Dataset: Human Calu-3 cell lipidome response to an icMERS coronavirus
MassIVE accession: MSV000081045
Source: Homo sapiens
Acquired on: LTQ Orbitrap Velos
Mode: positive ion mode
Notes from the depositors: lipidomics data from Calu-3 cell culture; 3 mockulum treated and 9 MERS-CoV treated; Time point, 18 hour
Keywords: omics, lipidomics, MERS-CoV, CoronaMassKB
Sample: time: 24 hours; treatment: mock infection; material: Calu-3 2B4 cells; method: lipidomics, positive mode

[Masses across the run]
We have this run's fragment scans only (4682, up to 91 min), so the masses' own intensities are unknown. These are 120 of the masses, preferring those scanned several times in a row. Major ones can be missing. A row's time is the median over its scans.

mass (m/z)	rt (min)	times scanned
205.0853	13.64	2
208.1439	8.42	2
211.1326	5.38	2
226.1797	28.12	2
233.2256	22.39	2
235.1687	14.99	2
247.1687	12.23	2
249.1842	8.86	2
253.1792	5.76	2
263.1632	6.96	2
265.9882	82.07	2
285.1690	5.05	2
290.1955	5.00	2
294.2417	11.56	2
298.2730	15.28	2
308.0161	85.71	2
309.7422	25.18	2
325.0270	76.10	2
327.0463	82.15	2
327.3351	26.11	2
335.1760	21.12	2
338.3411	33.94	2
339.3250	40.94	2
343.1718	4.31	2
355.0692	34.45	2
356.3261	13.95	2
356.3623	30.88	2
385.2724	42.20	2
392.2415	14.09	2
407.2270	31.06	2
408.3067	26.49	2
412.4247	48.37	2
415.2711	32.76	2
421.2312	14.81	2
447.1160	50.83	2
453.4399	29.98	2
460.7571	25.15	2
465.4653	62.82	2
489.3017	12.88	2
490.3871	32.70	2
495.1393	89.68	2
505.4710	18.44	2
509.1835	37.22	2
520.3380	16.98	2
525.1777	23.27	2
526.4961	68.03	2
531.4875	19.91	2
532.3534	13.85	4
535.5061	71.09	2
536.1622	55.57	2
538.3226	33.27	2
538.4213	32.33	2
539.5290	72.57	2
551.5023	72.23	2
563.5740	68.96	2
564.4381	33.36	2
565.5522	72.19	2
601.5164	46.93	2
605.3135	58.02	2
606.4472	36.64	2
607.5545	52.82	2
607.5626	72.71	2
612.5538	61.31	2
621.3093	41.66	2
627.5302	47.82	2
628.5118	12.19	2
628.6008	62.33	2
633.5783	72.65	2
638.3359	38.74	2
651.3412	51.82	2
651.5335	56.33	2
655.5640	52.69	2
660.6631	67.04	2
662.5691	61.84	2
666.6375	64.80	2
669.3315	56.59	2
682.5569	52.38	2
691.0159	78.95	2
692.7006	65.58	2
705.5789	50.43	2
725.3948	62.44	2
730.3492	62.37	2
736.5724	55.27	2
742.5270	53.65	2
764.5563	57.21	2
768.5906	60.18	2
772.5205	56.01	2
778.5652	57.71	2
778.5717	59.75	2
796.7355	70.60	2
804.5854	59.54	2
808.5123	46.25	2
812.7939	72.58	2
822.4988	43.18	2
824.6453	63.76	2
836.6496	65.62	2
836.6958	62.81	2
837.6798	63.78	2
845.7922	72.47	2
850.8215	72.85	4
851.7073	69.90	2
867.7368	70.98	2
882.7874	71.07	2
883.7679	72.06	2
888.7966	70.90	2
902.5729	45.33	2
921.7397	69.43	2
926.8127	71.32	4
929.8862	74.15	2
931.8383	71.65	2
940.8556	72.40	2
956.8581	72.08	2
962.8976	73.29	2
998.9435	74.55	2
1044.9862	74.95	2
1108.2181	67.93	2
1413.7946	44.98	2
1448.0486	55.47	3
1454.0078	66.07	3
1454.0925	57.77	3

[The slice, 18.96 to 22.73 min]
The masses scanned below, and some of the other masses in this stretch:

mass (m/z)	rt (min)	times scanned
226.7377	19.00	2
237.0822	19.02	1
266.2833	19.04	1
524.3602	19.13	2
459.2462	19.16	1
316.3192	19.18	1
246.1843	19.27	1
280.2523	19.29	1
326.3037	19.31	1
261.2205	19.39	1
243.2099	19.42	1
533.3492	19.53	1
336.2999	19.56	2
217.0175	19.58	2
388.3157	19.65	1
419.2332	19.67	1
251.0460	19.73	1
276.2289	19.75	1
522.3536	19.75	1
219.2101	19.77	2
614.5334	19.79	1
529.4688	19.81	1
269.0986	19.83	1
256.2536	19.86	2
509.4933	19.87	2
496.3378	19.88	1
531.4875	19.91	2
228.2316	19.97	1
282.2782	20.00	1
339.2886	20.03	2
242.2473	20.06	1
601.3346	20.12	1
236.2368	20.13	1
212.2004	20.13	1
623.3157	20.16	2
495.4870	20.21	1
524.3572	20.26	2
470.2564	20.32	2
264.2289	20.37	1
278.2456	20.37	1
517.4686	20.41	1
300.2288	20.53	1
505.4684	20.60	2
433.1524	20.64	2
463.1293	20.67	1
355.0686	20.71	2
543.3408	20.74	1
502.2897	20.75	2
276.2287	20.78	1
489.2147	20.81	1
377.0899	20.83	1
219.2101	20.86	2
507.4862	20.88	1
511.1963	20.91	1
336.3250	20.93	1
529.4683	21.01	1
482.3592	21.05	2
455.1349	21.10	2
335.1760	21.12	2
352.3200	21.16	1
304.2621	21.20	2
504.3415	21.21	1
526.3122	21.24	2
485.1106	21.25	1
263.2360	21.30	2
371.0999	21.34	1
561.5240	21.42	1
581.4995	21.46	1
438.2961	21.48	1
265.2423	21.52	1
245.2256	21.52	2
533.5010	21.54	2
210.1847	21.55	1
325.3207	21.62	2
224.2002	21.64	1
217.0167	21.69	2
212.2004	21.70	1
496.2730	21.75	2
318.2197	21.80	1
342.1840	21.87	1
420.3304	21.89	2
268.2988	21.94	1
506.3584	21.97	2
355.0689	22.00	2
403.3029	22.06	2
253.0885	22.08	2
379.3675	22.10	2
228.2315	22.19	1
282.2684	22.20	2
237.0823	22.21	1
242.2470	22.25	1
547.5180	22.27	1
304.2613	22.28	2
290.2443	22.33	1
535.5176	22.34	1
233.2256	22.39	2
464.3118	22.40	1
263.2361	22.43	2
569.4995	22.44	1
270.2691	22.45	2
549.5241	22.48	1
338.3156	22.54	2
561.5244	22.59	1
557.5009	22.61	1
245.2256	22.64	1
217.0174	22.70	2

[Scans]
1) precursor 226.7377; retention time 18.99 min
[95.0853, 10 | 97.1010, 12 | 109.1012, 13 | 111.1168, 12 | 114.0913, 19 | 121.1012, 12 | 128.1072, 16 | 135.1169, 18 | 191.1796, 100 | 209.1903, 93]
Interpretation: No confident formula. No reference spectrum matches.

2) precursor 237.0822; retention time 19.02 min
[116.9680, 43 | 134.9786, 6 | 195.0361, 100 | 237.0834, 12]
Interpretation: Reads as inorganic or metal-containing ion.

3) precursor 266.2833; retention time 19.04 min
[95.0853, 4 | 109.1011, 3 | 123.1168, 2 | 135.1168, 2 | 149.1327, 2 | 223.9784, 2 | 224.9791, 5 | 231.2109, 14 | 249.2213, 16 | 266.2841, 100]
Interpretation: Tentative composition C18H36N+. A better scan would help confirm this.

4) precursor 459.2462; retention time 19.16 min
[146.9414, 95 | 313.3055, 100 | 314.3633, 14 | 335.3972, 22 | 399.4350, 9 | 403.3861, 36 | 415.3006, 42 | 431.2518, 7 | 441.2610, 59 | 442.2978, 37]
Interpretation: Tentative composition C21H41NaO7P+. A better scan would help confirm this.

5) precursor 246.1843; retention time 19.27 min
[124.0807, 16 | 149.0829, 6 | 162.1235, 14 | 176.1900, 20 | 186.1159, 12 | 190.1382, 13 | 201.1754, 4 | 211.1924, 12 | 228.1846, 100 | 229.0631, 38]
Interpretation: Tentative composition C16H24NO+. Much of the strong signal is not assigned to this ion.

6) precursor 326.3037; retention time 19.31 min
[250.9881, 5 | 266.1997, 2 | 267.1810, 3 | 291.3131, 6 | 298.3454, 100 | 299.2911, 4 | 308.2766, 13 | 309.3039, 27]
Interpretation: The ion is C20H40NO2+. A better scan would help confirm this. Much of the strong signal is not assigned to this ion.

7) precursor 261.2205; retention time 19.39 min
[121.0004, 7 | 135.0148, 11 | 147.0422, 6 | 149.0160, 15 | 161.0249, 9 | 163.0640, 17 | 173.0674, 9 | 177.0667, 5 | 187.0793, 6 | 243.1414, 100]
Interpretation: Tentative composition C18H29O+. A better scan would help confirm this. Much of the strong signal is not assigned to this ion.

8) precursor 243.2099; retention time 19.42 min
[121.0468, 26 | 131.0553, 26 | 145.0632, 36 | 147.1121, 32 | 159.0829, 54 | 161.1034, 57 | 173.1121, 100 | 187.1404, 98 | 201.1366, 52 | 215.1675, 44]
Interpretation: The ion is C18H27+. A better scan would help confirm this. Much of the strong signal is not assigned to this ion.

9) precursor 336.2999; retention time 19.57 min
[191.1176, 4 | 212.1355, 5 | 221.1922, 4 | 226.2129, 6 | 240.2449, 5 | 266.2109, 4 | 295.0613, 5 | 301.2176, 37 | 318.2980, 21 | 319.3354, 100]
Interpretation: Tentative composition C20H38N3O+. A better scan would help confirm this. Much of the strong signal is not assigned to this ion.

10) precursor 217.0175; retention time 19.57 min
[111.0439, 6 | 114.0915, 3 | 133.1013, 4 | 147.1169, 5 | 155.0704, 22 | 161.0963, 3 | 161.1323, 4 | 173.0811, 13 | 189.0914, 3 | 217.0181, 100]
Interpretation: Low-mass fragments fit 111.0439 C6H7O2+. No confident formula. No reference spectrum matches.

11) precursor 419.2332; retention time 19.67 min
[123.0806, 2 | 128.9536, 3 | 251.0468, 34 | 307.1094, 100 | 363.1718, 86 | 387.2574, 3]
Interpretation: Tentatively CC(C)(C)c1ccc(OP(=O)(O)Oc2ccccc2C(C)(C)C)c(C(C)(C)C)c1 or a related isomer (C24H35O4P, [M+H]+).
Possible structures for C24H35O4P [M+H]+ (probability):
- CC(C)(C)c1ccc(OP(=O)(O)Oc2ccccc2C(C)(C)C)c(C(C)(C)C)c1 0.13
- CC(C)(C)c1ccc(OP(=O)(O)Oc2ccc(C(C)(C)C)cc2C(C)(C)C)cc1 (in silico) 0.05
- something else 0.82
Fragment ions:
- m/z 251.0468 C12H12O4P+
- m/z 307.1094 C16H20O4P+
- m/z 363.1718 C20H28O4P+ loss of C4H8

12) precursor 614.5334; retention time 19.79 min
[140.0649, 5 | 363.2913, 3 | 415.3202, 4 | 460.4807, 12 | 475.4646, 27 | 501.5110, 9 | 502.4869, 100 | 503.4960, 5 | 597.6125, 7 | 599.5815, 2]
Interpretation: Tentative composition C36H72NO6+. A better scan would help confirm this.

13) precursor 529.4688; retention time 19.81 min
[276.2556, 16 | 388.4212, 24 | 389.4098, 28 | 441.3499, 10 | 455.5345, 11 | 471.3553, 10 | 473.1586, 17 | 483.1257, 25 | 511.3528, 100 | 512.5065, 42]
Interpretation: Tentative composition C32H62N2NaO2+. Another ion of the same compound would help confirm this. Much of the strong signal is not assigned to this ion.

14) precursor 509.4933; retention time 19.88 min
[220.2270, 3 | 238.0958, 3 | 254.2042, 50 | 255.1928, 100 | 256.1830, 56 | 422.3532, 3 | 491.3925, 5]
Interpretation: Tentative composition C32H63N2O2+. What was isolated is the M+2 isotope of that ion.

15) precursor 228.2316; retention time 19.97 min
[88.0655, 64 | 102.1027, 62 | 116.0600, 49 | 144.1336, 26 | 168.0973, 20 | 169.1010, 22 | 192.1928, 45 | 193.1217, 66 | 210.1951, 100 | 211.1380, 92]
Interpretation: Tentative composition C14H30NO+. A better scan would help confirm this. Much of the strong signal is not assigned to this ion.

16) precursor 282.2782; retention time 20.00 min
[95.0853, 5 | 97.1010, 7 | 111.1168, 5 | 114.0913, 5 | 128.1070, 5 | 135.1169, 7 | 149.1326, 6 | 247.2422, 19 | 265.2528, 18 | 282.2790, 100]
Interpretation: Tentatively the lipid FA 18:1 amide (C18H35NO, [M+H]+).
Fragment ions:
- m/z 95.0853 C7H11+
- m/z 97.1010 C7H13+
- m/z 111.1168 C8H15+
- m/z 114.0913 C6H12NO+
- m/z 128.1070 C7H14NO+
- m/z 135.1169 C10H15+
- m/z 149.1326 C11H17+
- m/z 247.2422 C18H31+ loss of H2O + NH3
- m/z 265.2528 C18H33O+ loss of NH3
- m/z 282.2790 precursor

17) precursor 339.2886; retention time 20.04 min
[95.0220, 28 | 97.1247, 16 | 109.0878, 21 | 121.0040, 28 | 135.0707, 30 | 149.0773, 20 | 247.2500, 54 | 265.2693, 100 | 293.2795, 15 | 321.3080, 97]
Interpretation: The ion is C21H39O3+. A better scan would help confirm this. Much of the strong signal is not assigned to this ion.

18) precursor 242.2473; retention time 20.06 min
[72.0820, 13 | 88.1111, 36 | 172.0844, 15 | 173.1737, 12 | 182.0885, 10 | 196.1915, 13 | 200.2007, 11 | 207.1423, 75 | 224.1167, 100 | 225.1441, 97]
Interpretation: Tentative composition C15H32NO+. A better scan would help confirm this. Much of the strong signal is not assigned to this ion.

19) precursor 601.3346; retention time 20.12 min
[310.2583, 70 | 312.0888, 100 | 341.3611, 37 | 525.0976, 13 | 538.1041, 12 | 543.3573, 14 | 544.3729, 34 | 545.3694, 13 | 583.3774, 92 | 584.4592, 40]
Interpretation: Tentative composition C27H54O12P+. A better scan would help confirm this.

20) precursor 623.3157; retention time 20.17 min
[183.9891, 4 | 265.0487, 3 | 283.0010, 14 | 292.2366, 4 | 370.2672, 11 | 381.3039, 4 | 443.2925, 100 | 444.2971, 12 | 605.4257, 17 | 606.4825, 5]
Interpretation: Tentatively the lipid LPI 18:0 (C27H53O12P, [M+Na]+). A better scan would help confirm this.
Fragment ions:
- m/z 443.2925 C24H44O5P+

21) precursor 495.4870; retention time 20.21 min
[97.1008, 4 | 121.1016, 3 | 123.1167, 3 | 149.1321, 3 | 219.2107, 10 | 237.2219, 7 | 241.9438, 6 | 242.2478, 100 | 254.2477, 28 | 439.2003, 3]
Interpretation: Tentative composition C31H63N2O2+.
Possible structures for C31H62N2O2 [M+H]+ (probability):
- N-[(pentadecanoylamino)methyl]pentadecanamide, CCCCCCCCCCCCCCC(=O)NCNC(=O)CCCCCCCCCCCCCC 0.24
- something else 0.76
Fragment ions:
- m/z 219.2107 C16H27+
- m/z 237.2219 C16H29O+
- m/z 242.2478 C15H32NO+
- m/z 254.2477 C16H32NO+

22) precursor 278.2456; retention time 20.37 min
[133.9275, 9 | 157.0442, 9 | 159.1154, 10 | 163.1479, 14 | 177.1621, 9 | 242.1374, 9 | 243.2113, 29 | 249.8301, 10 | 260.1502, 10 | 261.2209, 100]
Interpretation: Mass differences fit NH3 to 261.2209. No confident formula. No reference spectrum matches.

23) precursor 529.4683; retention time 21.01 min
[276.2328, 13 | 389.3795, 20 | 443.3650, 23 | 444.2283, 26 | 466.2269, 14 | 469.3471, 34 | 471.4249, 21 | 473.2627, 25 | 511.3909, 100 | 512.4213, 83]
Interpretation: Tentative composition C32H62N2NaO2+. Another ion of the same compound would help confirm this. Much of the strong signal is not assigned to this ion.

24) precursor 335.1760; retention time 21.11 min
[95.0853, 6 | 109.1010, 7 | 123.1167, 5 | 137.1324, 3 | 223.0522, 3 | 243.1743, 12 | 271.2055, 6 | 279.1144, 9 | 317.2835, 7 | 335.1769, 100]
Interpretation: Mass differences fit C4H8 to 279.1144. Low-mass fragments fit 137.1324 C10H17+, 123.1167 C9H15+, 109.1010 C8H13+, 95.0853 C7H11+. No confident formula. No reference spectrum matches.

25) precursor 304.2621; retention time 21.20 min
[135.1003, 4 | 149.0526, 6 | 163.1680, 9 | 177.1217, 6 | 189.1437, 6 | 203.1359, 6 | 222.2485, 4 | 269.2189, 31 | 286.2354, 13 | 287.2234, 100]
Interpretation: Tentative composition C20H34NO+.

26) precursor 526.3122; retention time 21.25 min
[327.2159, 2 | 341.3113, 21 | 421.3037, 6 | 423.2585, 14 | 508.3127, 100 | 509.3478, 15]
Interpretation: Tentative composition C24H49NO9P+. Much of the strong signal is not assigned to this ion.

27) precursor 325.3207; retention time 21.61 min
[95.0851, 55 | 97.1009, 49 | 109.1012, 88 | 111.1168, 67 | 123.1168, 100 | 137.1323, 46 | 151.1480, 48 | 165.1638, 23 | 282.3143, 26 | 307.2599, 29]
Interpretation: Tentative composition C20H41N2O+.
Fragment ions:
- m/z 95.0851 C7H11+
- m/z 97.1009 C7H13+
- m/z 109.1012 C8H13+
- m/z 111.1168 C8H15+
- m/z 123.1168 C9H15+
- m/z 137.1323 C10H17+
- m/z 151.1480 C11H19+
- m/z 165.1638 C12H21+

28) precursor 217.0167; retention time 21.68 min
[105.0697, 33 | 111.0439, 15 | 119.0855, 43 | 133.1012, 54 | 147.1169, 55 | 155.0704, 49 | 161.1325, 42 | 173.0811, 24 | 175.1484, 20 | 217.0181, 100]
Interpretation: Low-mass fragments fit 111.0439 C6H7O2+. No confident formula. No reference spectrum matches.

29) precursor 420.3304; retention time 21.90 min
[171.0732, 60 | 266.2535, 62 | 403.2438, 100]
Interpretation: Tentative composition C22H46NO6+. A better scan would help confirm this. Much of the strong signal is not assigned to this ion.

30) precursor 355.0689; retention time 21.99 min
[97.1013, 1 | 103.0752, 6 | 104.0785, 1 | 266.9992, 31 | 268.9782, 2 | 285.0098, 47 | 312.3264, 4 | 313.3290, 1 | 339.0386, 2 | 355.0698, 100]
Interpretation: Reads as siloxane background ion.

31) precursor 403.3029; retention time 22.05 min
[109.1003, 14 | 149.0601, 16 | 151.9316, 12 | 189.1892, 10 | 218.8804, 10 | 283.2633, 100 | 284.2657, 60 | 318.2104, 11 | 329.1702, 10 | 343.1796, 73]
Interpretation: Tentative composition C22H43O6+. A better scan would help confirm this.

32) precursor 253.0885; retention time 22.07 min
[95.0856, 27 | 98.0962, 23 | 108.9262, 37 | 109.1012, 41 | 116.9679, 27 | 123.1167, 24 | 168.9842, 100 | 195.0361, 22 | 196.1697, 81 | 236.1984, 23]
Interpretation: Low-mass fragments fit 123.1167 C9H15+, 109.1012 C8H13+, 95.0856 C7H11+. No confident formula. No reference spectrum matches.

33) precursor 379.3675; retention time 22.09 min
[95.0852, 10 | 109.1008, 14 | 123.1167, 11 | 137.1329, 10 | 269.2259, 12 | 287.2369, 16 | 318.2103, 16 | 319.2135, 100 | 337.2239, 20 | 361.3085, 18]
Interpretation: Low-mass fragments fit 137.1329 C10H17+, 123.1167 C9H15+, 109.1008 C8H13+, 95.0852 C7H11+. No confident formula. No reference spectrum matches.

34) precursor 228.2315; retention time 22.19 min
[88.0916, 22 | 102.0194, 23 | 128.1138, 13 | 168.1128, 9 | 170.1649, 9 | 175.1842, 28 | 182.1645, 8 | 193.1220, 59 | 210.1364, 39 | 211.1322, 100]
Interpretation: Tentative composition C14H30NO+. A better scan would help confirm this. Much of the strong signal is not assigned to this ion.

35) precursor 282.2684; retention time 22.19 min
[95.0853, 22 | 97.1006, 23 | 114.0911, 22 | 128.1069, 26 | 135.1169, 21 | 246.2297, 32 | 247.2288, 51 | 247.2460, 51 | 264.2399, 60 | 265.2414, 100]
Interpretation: No confident formula. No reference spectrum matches.

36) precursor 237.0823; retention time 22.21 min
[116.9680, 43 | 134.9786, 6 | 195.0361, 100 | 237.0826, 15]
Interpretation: Reads as inorganic or metal-containing ion.

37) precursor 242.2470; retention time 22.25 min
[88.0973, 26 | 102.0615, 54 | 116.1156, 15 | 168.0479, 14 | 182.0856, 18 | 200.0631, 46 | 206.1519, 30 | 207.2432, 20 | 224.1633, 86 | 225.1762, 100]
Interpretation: Tentative composition C15H32NO+. Much of the strong signal is not assigned to this ion.

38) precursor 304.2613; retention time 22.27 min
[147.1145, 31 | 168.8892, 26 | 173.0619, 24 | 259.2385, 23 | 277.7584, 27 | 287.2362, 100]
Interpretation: The ion is C20H34NO+. A better scan would help confirm this.

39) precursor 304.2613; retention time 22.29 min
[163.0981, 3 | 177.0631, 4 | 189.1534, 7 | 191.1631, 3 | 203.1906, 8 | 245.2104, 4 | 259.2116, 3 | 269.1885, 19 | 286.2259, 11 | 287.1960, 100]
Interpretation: Tentative composition C20H34NO+. A better scan would help confirm this. Much of the strong signal is not assigned to this ion.

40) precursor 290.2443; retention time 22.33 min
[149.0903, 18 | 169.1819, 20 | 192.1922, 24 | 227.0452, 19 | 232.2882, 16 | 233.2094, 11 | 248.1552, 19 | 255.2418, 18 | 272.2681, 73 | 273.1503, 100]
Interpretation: The ion is C17H33NNaO+. Another ion of the same compound would help confirm this.

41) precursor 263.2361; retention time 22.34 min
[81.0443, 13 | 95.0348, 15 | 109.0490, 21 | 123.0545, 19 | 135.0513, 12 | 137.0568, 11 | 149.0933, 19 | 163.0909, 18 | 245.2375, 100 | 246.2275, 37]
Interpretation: The ion is C18H31O+. A better scan would help confirm this. Much of the strong signal is not assigned to this ion.

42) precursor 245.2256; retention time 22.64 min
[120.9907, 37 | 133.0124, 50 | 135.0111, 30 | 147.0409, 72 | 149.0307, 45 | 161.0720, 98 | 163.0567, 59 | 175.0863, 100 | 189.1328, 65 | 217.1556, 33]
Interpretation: The ion is C18H29+. A better scan would help confirm this. Much of the strong signal is not assigned to this ion.

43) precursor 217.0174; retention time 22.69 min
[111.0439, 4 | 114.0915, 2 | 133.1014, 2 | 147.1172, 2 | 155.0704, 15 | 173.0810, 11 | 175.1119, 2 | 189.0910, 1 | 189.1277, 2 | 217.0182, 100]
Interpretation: Low-mass fragments fit 111.0439 C6H7O2+. No confident formula. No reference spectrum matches.

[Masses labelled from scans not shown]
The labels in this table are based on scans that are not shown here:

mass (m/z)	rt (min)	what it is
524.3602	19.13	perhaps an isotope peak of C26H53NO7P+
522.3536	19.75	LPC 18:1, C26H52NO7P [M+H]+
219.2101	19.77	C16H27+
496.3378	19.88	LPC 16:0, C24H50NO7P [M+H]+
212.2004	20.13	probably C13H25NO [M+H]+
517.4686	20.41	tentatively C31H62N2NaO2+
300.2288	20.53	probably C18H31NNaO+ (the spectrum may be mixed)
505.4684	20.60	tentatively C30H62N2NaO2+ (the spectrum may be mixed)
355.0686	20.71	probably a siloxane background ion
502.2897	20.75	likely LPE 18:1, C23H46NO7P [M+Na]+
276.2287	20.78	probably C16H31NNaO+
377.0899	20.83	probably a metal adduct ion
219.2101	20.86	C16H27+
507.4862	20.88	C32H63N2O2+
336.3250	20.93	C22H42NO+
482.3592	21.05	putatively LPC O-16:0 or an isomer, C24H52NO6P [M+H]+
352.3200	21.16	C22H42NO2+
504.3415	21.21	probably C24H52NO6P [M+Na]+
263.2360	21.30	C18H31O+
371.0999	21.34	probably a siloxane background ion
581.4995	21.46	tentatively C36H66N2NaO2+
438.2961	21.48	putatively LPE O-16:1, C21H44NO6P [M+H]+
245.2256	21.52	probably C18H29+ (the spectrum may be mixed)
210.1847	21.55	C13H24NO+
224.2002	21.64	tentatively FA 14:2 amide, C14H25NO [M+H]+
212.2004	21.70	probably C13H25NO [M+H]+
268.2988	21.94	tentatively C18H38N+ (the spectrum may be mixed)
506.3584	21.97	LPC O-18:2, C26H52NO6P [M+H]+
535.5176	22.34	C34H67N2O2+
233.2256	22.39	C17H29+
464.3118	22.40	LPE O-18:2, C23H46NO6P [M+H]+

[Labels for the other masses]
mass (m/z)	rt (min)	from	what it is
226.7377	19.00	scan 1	no label
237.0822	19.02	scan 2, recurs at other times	probably an inorganic or metal-containing ion (perhaps background, or a peak's tail)
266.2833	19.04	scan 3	tentatively C18H36N+
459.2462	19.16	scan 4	tentatively C21H41NaO7P+
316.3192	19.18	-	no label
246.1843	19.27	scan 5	tentatively C16H24NO+ (the spectrum may be mixed)
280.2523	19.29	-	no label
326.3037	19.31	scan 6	probably C20H40NO2+ (the spectrum may be mixed)
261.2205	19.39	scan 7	tentatively C18H29O+ (the spectrum may be mixed)
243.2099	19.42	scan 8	probably C18H27+ (the spectrum may be mixed)
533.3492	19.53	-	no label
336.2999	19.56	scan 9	tentatively C20H38N3O+ (the spectrum may be mixed)
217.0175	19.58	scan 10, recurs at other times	no label (perhaps background, or a peak's tail)
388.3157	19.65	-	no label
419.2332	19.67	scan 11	tentatively CC(C)(C)c1ccc(OP(=O)(O)Oc2ccccc2C(C)(C)C)c(C(C)(C)C)c1 or an isomer, C24H35O4P [M+H]+, usually a lab contaminant
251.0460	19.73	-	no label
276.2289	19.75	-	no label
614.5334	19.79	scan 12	tentatively C36H72NO6+
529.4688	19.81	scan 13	tentatively C32H62N2NaO2+ (the spectrum may be mixed)
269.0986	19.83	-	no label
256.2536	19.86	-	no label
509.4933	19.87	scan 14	perhaps an isotope peak of C32H63N2O2+
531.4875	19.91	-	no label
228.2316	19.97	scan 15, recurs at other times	tentatively C14H30NO+ (the spectrum may be mixed) (perhaps background, or a peak's tail)
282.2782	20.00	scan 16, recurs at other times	tentatively FA 18:1 amide, C18H35NO [M+H]+, usually a lab contaminant (perhaps background, or a peak's tail)
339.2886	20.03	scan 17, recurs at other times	probably C21H39O3+ (the spectrum may be mixed) (perhaps background, or a peak's tail)
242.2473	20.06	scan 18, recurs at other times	tentatively C15H32NO+ (the spectrum may be mixed) (perhaps background, or a peak's tail)
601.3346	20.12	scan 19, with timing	probably [M+H]+ of the molecule that gives 623.3157 (tentatively LPI 18:0)
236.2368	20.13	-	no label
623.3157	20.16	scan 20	tentatively LPI 18:0, C27H53O12P [M+Na]+
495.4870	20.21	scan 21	tentatively C31H63N2O2+
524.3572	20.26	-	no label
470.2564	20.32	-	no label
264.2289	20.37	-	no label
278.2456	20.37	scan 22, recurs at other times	no label (perhaps background, or a peak's tail)
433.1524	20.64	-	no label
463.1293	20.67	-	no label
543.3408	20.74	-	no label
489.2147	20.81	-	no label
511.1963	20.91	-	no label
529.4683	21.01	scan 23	tentatively C32H62N2NaO2+ (the spectrum may be mixed)
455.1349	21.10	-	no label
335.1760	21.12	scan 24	no label
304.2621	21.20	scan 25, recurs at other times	tentatively C20H34NO+ (perhaps background, or a peak's tail)
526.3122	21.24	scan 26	tentatively C24H49NO9P+ (the spectrum may be mixed)
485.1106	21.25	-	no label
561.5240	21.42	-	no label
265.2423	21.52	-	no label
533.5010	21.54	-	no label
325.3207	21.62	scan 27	tentatively C20H41N2O+
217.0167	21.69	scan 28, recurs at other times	no label (perhaps background, or a peak's tail)
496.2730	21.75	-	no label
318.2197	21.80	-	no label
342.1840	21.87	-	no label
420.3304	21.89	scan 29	tentatively C22H46NO6+ (the spectrum may be mixed)
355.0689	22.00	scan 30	probably a siloxane background ion
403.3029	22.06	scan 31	tentatively C22H43O6+
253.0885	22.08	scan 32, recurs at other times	no label (perhaps background, or a peak's tail)
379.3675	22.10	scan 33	no label
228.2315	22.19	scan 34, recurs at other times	tentatively C14H30NO+ (the spectrum may be mixed) (perhaps background, or a peak's tail)
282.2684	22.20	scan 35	no label
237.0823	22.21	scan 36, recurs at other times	probably an inorganic or metal-containing ion (perhaps background, or a peak's tail)
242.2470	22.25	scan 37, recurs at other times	tentatively C15H32NO+ (the spectrum may be mixed) (perhaps background, or a peak's tail)
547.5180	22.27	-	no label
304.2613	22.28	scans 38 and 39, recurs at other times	probably C20H34NO+ (perhaps background, or a peak's tail)
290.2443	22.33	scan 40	probably C17H33NNaO+
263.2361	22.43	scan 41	probably C18H31O+ (the spectrum may be mixed)
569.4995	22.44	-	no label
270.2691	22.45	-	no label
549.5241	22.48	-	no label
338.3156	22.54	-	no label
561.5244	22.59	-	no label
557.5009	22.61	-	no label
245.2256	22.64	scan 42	probably C18H29+ (the spectrum may be mixed)
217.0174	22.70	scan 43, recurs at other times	no label (perhaps background, or a peak's tail)

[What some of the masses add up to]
- At 20.16 min, 2 masses probably come from one molecule, tentatively LPI 18:0 (C27H53O12P): 623.3157 [M+Na]+ and 601.3346 [M+H]+.